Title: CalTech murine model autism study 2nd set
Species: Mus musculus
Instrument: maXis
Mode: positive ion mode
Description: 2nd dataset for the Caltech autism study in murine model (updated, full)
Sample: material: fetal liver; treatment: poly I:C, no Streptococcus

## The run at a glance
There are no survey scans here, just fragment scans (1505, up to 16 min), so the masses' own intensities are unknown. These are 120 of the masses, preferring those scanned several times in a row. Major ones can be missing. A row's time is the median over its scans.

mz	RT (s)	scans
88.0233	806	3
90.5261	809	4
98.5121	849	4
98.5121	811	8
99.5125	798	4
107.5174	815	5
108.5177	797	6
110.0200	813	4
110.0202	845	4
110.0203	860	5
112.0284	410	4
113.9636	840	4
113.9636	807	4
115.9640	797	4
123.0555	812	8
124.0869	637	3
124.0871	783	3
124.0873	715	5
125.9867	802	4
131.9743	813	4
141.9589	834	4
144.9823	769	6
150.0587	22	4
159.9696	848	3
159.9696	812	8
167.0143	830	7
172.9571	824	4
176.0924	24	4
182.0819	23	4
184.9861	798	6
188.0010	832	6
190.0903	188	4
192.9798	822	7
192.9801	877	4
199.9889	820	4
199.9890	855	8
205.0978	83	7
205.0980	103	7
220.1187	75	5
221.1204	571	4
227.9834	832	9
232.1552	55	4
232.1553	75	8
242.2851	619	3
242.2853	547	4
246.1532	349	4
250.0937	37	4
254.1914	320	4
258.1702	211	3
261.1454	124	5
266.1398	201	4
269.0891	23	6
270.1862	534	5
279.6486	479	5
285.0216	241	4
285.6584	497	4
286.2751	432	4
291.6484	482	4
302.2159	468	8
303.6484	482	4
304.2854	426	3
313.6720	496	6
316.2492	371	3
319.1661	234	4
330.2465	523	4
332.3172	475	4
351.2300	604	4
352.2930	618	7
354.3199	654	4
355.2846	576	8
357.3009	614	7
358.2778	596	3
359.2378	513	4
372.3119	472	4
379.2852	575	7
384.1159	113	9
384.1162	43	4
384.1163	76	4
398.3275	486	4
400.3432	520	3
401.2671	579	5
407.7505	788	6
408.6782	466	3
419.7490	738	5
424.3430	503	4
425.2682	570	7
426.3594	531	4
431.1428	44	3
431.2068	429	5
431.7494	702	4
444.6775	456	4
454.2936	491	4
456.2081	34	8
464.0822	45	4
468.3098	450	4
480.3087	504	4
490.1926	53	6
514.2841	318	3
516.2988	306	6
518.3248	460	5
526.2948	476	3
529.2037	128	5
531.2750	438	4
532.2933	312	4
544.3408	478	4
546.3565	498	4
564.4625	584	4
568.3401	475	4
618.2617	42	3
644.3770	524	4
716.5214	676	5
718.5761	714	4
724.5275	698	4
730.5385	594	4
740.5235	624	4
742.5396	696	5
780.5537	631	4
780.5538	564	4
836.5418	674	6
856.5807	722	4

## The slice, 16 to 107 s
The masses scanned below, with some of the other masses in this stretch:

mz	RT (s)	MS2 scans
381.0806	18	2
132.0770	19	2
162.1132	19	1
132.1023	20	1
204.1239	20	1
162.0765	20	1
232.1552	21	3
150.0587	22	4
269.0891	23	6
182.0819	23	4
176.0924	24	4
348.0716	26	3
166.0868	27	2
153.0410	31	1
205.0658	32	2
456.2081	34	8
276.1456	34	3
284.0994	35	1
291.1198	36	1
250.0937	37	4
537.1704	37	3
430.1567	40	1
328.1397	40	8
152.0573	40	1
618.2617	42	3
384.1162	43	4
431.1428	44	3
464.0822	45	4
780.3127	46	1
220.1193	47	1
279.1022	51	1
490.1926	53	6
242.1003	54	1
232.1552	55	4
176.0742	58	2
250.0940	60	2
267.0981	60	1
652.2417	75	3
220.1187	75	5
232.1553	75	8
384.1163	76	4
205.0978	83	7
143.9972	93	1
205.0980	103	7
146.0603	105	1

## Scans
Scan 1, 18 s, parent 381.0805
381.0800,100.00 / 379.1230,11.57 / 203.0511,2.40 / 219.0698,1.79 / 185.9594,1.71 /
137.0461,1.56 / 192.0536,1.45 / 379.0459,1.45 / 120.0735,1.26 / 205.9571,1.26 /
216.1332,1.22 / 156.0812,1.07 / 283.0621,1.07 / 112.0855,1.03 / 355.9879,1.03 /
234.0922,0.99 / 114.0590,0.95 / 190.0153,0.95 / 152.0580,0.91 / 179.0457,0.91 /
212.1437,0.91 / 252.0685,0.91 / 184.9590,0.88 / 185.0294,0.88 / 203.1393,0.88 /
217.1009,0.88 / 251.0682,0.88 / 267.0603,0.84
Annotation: Small ions: 156.0812 C11H10N+.

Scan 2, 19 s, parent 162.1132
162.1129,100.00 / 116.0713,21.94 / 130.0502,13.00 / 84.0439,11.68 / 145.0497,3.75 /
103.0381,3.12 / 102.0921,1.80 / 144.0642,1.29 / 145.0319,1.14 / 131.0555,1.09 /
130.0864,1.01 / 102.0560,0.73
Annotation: Composition C7H16NO3+; not identified further. Estimated probability 0.99.
Peaks:
  m/z 84.0439 C4H6NO+
  m/z 102.0921 C5H12NO+
  m/z 103.0381 C4H7O3+
  m/z 116.0713 C5H10NO2+
  m/z 130.0864 C6H12NO2+
  m/z 162.1129 C7H16NO3+ precursor

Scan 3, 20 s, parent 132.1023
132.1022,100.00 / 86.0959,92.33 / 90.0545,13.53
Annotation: Likely formula C6H13NO2 ([M+H]+, ion C6H14NO2+). Estimated probability 0.99. Likely class: Carboxylic acids and derivatives.
Peaks:
  m/z 86.0959 C5H12N+
  m/z 90.0545 C3H8NO2+
  m/z 132.1022 C6H14NO2+ precursor
Candidates for C6H13NO2 [M+H]+, with the chance of each:
  2-(propylamino)propanoic acid, CCCNC(C)C(=O)O, p=0.10
  Leucine, CC(C)CC(N)C(=O)O, p=0.09
  not listed, p=0.81

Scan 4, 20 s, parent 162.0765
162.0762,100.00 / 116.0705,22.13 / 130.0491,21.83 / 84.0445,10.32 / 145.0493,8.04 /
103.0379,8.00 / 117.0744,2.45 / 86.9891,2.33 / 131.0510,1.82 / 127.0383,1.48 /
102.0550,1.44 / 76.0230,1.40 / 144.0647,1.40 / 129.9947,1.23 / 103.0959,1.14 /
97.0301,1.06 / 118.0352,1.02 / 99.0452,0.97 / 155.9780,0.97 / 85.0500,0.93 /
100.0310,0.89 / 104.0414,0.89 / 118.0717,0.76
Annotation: Likely formula C6H11NO4 ([M+H]+, ion C6H12NO4+). Estimated probability 0.98. Likely class: Carboxylic acids and derivatives.
Peaks:
  m/z 84.0445 C4H6NO+
  m/z 99.0452 C5H7O2+
  m/z 102.0550 C4H8NO2+
  m/z 103.0379 C4H7O3+
  m/z 116.0705 C5H10NO2+
  m/z 127.0383 C6H7O3+
  m/z 130.0491 C5H8NO3+
  m/z 144.0647 C6H10NO3+
  m/z 145.0493 C6H9O4+
  m/z 162.0762 C6H12NO4+ precursor

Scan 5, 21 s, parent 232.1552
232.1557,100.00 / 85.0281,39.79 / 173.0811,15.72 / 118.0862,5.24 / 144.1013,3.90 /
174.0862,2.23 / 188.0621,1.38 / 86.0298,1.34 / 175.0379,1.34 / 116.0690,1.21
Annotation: CAR 4:0, C11H21NO4, [M+H]+; acylcarnitine by its class-specific fragments. The spectrum gives chain length, not branching or attachment site.
Peaks:
  m/z 85.0281 C4H5O2+
  m/z 118.0862 C5H12NO2+
  m/z 144.1013 C7H14NO2+
  m/z 173.0811 C8H13O4+
  m/z 232.1557 C11H22NO4+ precursor

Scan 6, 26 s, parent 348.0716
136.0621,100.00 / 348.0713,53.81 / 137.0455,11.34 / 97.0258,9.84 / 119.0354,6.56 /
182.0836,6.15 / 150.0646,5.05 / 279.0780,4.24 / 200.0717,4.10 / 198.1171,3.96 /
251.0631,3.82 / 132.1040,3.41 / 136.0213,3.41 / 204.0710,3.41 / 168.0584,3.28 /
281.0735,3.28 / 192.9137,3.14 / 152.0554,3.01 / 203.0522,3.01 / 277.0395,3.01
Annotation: adenosine 5'-monophosphate, Nc1ncnc2c1ncn2C1OC(COP(=O)(O)O)C(O)C1O or a close isomer (C10H14N5O7P, [M+H]+). Estimated probability 0.96.
Peaks:
  m/z 119.0354 C5H3N4+
  m/z 136.0621 C5H6N5+
  m/z 348.0713 C10H15N5O7P+ precursor
Candidates for C10H14N5O7P [M+H]+, with the chance of each:
  adenosine 5'-monophosphate, Nc1ncnc2c1ncn2C1OC(COP(=O)(O)O)C(O)C1O, p=0.44
  2'-Adenylic acid, Nc1ncnc2c1ncn2C1OC(CO)C(O)C1OP(=O)(O)O, p=0.12
  7-(5-O-phosphono-ribofuranosyl)-7H-purin-2-amine, N=c1nc2ncn(C3OC(COP(=O)(O)O)C(O)C3O)c2c[nH]1, p=0.06
  Nc1ncnc2c1ncn2C1(O)OCC(OCP(=O)(O)O)C1O, p=0.06
  3'-AMP, Nc1ncnc2c1ncn2C1OC(CO)C(OP(=O)(O)O)C1O, p=0.06
  not listed, p=0.26

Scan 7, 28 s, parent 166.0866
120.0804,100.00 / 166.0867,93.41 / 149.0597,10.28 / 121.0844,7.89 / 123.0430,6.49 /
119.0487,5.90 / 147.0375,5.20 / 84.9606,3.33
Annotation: Best structure, with high confidence: Phenylalanine, NC(Cc1ccccc1)C(=O)O (C9H11NO2, [M+H]+). Estimated probability 0.91.
Peaks:
  m/z 119.0487 C8H7O+
  m/z 120.0804 C8H10N+ phenylalanine immonium
  m/z 123.0430 C7H7O2+
  m/z 149.0597 C9H9O2+
  m/z 166.0867 C9H12NO2+ precursor
Candidates for C9H11NO2 [M+H]+, with the chance of each:
  Phenylalanine, NC(Cc1ccccc1)C(=O)O, p=0.91
  not listed, p=0.09

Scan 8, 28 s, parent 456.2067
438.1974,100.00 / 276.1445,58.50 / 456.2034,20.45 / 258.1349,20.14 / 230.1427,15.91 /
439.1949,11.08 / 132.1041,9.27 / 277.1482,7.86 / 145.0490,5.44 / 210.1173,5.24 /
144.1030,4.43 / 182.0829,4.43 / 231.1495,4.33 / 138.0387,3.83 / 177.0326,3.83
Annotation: Likely formula C18H33NO12 ([M+H]+, ion C18H34NO12+). Estimated probability 0.93.
Peaks:
  m/z 144.1030 C7H14NO2+
  m/z 145.0490 C6H9O4+
  m/z 258.1349 C12H20NO5+
  m/z 276.1445 C12H22NO6+
  m/z 438.1974 C18H32NO11+

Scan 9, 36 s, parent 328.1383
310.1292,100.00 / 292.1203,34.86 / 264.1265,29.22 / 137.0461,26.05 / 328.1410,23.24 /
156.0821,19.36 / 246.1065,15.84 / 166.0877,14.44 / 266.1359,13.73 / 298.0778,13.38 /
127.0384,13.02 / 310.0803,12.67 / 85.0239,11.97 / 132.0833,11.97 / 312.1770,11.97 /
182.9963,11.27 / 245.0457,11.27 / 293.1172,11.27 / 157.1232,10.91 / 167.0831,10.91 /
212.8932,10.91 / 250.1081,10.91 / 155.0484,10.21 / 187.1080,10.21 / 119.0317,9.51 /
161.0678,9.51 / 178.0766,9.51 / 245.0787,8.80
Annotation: Composition C15H22NO7+; not identified further. This scan alone may not settle the call.

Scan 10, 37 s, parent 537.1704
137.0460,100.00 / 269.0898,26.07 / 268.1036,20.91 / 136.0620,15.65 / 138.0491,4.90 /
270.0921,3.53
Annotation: Composition C20H25N8O10+; not identified further. Estimated probability 0.91. Likely class: Purine nucleosides.
Peaks:
  m/z 136.0620 C5H6N5+
  m/z 137.0460 C5H5N4O+

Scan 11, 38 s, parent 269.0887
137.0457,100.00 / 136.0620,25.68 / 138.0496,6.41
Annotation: Best structure, with high confidence: Inosine, O=c1nc[nH]c2c1ncn2C1OC(CO)C(O)C1O (C10H12N4O5, [M+H]+). Estimated probability 0.91. Likely class: Purine nucleosides.
Peaks:
  m/z 136.0620 C7H8N2O+•
  m/z 137.0457 C5H5N4O+ (piece *n1cnc2c(=O)nc[nH]c21)
Candidates for C10H12N4O5 [M+H]+, with the chance of each:
  Inosine, O=c1nc[nH]c2c1ncn2C1OC(CO)C(O)C1O, p=0.91
  not listed, p=0.09

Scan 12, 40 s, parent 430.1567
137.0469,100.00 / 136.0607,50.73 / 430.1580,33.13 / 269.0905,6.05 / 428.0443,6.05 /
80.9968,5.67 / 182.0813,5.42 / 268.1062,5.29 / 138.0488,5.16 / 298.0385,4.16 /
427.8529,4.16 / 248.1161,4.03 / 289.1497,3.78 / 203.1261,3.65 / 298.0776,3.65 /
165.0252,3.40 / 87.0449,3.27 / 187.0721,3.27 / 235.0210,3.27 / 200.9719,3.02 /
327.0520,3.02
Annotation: Likely formula C16H23N5O9 ([M+H]+, ion C16H24N5O9+). Estimated probability 0.75.
Peaks:
  m/z 80.9968 C4HO2+
  m/z 182.0813 C9H12NO3+
  m/z 268.1062 C15H14N3O2+
  m/z 430.1580 C16H24N5O9+ precursor
Candidates for C16H23N5O9 [M+H]+, with the chance of each:
  Nc1ncnc2c1ncn2C1OC(CO)C(OC2OC(CO)C(O)C(O)C2O)C1O, p=0.09
  Nc1ncnc2c1ncn2C1OC(COC2OC(CO)C(O)C(O)C2O)C(O)C1O (in silico), p=0.04
  not listed, p=0.87

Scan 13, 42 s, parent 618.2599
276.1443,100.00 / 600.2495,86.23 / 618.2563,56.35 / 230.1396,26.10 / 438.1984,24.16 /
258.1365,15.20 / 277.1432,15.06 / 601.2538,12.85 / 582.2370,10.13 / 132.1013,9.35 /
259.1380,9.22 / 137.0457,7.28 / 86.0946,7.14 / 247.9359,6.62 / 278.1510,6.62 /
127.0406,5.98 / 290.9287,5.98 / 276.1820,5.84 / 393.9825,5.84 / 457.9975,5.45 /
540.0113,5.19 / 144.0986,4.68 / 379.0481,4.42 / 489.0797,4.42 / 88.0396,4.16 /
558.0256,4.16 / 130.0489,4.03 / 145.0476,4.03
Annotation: Likely formula C24H43NO17 ([M+H]+, ion C24H44NO17+). Estimated probability 0.83.
Peaks:
  m/z 88.0396 C3H6NO2+
  m/z 130.0489 C5H8NO3+
  m/z 132.1013 C6H14NO2+
  m/z 230.1396 C11H20NO4+
  m/z 276.1443 C12H22NO6+
  m/z 276.1820 C13H26NO5+
  m/z 277.1432 C16H21O4+
  m/z 438.1984 C18H32NO11+
  m/z 582.2370 C24H40NO15+
  m/z 600.2495 C24H42NO16+
  m/z 618.2563 C24H44NO17+ precursor

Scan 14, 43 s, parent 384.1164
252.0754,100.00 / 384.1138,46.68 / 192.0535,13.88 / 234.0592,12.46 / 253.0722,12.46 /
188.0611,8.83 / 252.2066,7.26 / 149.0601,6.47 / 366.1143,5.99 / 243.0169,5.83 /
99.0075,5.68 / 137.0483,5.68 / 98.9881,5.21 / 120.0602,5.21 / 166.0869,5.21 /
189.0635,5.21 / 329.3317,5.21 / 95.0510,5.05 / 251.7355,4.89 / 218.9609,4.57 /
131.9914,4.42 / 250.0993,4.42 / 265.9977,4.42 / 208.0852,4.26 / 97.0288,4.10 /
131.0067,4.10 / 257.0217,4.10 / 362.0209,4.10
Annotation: Likely S-N6-succinyladenosine, O=C(O)CC(Nc1ncnc2c1ncn2C1OC(CO)C(O)C1O)C(=O)O (C14H17N5O8, [M+H]+). Estimated probability 0.79.
Peaks:
  m/z 97.0288 C5H5O2+
  m/z 99.0075 C4H3O3+
  m/z 149.0601 C9H9O2+
  m/z 166.0869 C9H12NO2+
  m/z 192.0535 C9H8N2O3+•
  m/z 252.0754 C11H12N2O5+•
  m/z 384.1138 C14H18N5O8+ precursor
Candidates for C14H17N5O8 [M+H]+, with the chance of each:
  S-N6-succinyladenosine, O=C(O)CC(Nc1ncnc2c1ncn2C1OC(CO)C(O)C1O)C(=O)O, p=0.79
  not listed, p=0.21

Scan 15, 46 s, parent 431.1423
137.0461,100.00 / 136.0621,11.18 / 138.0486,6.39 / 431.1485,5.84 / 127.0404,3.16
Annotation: Likely formula C16H22N4O10 ([M+H]+, ion C16H23N4O10+). Estimated probability 0.98.
Peaks:
  m/z 136.0621 C7H8N2O+•
  m/z 137.0461 C5H5N4O+

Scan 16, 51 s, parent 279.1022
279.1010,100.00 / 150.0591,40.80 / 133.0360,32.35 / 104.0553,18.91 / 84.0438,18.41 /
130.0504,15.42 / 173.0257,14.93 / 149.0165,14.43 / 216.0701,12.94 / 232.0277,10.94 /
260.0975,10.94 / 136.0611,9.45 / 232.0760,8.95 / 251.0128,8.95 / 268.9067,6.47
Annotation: Likely gamma-Glutamylmethionine, CSCCC(NC(=O)CCC(N)C(=O)O)C(=O)O (C10H18N2O5S, [M+H]+). Estimated probability 0.71. Likely class: Carboxylic acids and derivatives.
Peaks:
  m/z 84.0438 C4H6NO+
  m/z 130.0504 C5H8NO3+ (piece *C(=O)CCC(N)C(=O)O)
  m/z 136.0611 C4H10NO4+
  m/z 149.0165 C7H5N2S+
  m/z 150.0591 C5H12NO2S+ (piece *NC(CCSC)C(=O)O)
  m/z 173.0257 C7H9O3S+
  m/z 216.0701 C9H14NO3S+
  m/z 279.1010 C10H19N2O5S+ precursor
Candidates for C10H18N2O5S [M+H]+, with the chance of each:
  gamma-Glutamylmethionine, CSCCC(NC(=O)CCC(N)C(=O)O)C(=O)O, p=0.71
  not listed, p=0.29

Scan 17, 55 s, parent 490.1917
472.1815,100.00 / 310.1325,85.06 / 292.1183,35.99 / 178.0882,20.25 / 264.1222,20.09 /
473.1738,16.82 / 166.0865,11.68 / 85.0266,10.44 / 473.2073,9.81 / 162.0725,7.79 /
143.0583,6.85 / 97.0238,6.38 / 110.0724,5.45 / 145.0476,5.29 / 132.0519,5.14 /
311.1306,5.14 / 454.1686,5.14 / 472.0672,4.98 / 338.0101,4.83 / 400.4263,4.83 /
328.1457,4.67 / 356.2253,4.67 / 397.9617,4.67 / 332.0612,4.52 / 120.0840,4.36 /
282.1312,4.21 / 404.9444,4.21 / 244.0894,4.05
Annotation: Ion formula probably C21H32NO12+. This scan alone may not settle the call. Estimated probability 0.72.
Peaks:
  m/z 166.0865 C9H12NO2+
  m/z 264.1222 C14H18NO4+
  m/z 292.1183 C15H18NO5+
  m/z 332.0612 C12H14NO10+
  m/z 454.1686 C21H28NO10+
  m/z 472.1815 C21H30NO11+

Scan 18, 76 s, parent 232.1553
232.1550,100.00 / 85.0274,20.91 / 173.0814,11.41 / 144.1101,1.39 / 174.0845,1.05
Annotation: Composition C11H22NO4+; not identified further. Estimated probability 1.00.
Peaks:
  m/z 85.0274 C4H5O2+
  m/z 173.0814 C8H13O4+
  m/z 232.1550 C11H22NO4+ precursor

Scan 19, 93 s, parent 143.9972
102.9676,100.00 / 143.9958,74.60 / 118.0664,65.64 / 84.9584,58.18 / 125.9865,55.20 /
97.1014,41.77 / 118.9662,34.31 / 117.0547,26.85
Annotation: Likely inorganic or metal-containing ion. This scan alone may not settle the call. Estimated probability 0.51.

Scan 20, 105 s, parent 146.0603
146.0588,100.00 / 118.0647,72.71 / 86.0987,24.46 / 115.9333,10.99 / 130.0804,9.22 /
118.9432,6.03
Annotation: Composition C9H8NO+; not identified further. Possibly formed in the source. Estimated probability 1.00.
Peaks:
  m/z 118.0647 C8H8N+
  m/z 146.0588 C9H8NO+ precursor

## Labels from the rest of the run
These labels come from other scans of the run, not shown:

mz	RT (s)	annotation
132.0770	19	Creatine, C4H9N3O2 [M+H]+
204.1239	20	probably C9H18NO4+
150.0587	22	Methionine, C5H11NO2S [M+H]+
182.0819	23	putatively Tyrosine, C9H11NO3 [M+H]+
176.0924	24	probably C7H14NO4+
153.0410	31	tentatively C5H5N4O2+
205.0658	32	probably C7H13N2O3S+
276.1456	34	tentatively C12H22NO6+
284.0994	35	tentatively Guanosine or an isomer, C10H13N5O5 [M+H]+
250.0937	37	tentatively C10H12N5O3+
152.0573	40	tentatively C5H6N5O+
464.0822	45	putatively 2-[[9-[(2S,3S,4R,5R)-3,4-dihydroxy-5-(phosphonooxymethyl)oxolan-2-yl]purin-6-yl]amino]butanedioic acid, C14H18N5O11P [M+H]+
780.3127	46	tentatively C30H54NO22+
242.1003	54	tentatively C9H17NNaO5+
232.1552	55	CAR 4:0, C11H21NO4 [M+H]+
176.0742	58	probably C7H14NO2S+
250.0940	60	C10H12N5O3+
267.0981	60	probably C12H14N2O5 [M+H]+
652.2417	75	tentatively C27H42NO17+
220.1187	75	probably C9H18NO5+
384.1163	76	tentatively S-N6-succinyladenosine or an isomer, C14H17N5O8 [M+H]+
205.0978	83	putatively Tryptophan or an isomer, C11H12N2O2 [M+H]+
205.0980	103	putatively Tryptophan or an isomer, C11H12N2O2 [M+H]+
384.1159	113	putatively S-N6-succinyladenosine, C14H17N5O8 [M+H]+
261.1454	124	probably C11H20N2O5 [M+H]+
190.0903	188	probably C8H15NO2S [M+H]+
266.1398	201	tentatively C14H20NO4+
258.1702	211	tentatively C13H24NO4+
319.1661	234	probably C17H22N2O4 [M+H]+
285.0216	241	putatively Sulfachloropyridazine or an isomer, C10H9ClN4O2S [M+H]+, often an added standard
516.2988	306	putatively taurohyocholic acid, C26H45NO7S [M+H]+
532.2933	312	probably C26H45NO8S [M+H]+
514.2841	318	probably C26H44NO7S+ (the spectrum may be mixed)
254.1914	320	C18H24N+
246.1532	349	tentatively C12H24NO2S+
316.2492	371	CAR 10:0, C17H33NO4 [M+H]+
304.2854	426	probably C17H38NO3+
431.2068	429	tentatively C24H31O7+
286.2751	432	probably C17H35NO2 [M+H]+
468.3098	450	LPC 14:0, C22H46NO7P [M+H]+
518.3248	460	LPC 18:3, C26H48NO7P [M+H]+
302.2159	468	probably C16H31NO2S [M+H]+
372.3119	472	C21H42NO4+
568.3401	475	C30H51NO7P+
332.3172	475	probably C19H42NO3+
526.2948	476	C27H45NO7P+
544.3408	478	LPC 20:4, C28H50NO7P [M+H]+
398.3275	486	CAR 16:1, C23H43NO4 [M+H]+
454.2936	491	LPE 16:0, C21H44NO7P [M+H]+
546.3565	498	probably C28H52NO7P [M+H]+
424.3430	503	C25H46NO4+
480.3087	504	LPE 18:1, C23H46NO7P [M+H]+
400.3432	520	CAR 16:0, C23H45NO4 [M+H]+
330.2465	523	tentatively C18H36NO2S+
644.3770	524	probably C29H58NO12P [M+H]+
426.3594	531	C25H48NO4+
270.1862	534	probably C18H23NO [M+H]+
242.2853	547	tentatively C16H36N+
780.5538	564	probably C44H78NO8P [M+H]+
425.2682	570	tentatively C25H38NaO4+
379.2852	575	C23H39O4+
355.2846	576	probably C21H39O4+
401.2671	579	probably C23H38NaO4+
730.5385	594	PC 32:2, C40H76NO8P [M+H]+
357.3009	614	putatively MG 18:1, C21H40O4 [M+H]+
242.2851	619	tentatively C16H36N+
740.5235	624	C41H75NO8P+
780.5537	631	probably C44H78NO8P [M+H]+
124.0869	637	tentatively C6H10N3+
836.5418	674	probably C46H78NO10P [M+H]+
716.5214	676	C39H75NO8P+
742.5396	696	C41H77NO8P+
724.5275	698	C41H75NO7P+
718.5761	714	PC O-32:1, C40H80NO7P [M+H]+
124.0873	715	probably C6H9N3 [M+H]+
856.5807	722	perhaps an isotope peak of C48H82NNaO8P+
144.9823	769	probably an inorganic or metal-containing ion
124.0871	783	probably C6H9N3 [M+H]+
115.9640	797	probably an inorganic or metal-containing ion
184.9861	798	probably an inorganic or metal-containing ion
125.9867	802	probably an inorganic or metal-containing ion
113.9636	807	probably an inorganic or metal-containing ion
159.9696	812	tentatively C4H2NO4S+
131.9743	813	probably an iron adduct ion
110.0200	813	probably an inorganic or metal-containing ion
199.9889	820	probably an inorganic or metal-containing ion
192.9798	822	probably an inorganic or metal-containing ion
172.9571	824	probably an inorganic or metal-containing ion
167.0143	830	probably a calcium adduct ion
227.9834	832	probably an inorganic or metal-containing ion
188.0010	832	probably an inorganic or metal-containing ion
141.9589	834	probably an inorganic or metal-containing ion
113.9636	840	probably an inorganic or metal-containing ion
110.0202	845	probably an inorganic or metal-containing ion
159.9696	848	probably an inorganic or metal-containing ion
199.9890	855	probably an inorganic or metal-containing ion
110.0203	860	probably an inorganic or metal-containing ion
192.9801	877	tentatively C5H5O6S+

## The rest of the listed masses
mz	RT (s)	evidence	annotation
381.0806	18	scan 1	unknown
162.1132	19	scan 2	C7H16NO3+
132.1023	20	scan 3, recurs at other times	probably C6H13NO2 [M+H]+ (perhaps background, or a peak's tail)
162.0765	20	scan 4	probably C6H11NO4 [M+H]+
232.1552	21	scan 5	CAR 4:0, C11H21NO4 [M+H]+
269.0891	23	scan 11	Inosine, C10H12N4O5 [M+H]+
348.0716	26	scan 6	adenosine 5'-monophosphate or an isomer, C10H14N5O7P [M+H]+
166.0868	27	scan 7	Phenylalanine, C9H11NO2 [M+H]+
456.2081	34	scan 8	probably C18H33NO12 [M+H]+
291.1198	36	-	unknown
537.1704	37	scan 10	C20H25N8O10+
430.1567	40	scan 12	probably C16H23N5O9 [M+H]+
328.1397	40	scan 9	probably C15H22NO7+
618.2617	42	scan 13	probably C24H43NO17 [M+H]+
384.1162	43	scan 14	likely S-N6-succinyladenosine, C14H17N5O8 [M+H]+
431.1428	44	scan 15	probably C16H22N4O10 [M+H]+
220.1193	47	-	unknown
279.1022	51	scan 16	likely gamma-Glutamylmethionine, C10H18N2O5S [M+H]+
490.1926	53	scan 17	tentatively C21H32NO12+
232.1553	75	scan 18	C11H22NO4+
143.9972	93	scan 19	probably an inorganic or metal-containing ion
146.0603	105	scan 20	C9H8NO+
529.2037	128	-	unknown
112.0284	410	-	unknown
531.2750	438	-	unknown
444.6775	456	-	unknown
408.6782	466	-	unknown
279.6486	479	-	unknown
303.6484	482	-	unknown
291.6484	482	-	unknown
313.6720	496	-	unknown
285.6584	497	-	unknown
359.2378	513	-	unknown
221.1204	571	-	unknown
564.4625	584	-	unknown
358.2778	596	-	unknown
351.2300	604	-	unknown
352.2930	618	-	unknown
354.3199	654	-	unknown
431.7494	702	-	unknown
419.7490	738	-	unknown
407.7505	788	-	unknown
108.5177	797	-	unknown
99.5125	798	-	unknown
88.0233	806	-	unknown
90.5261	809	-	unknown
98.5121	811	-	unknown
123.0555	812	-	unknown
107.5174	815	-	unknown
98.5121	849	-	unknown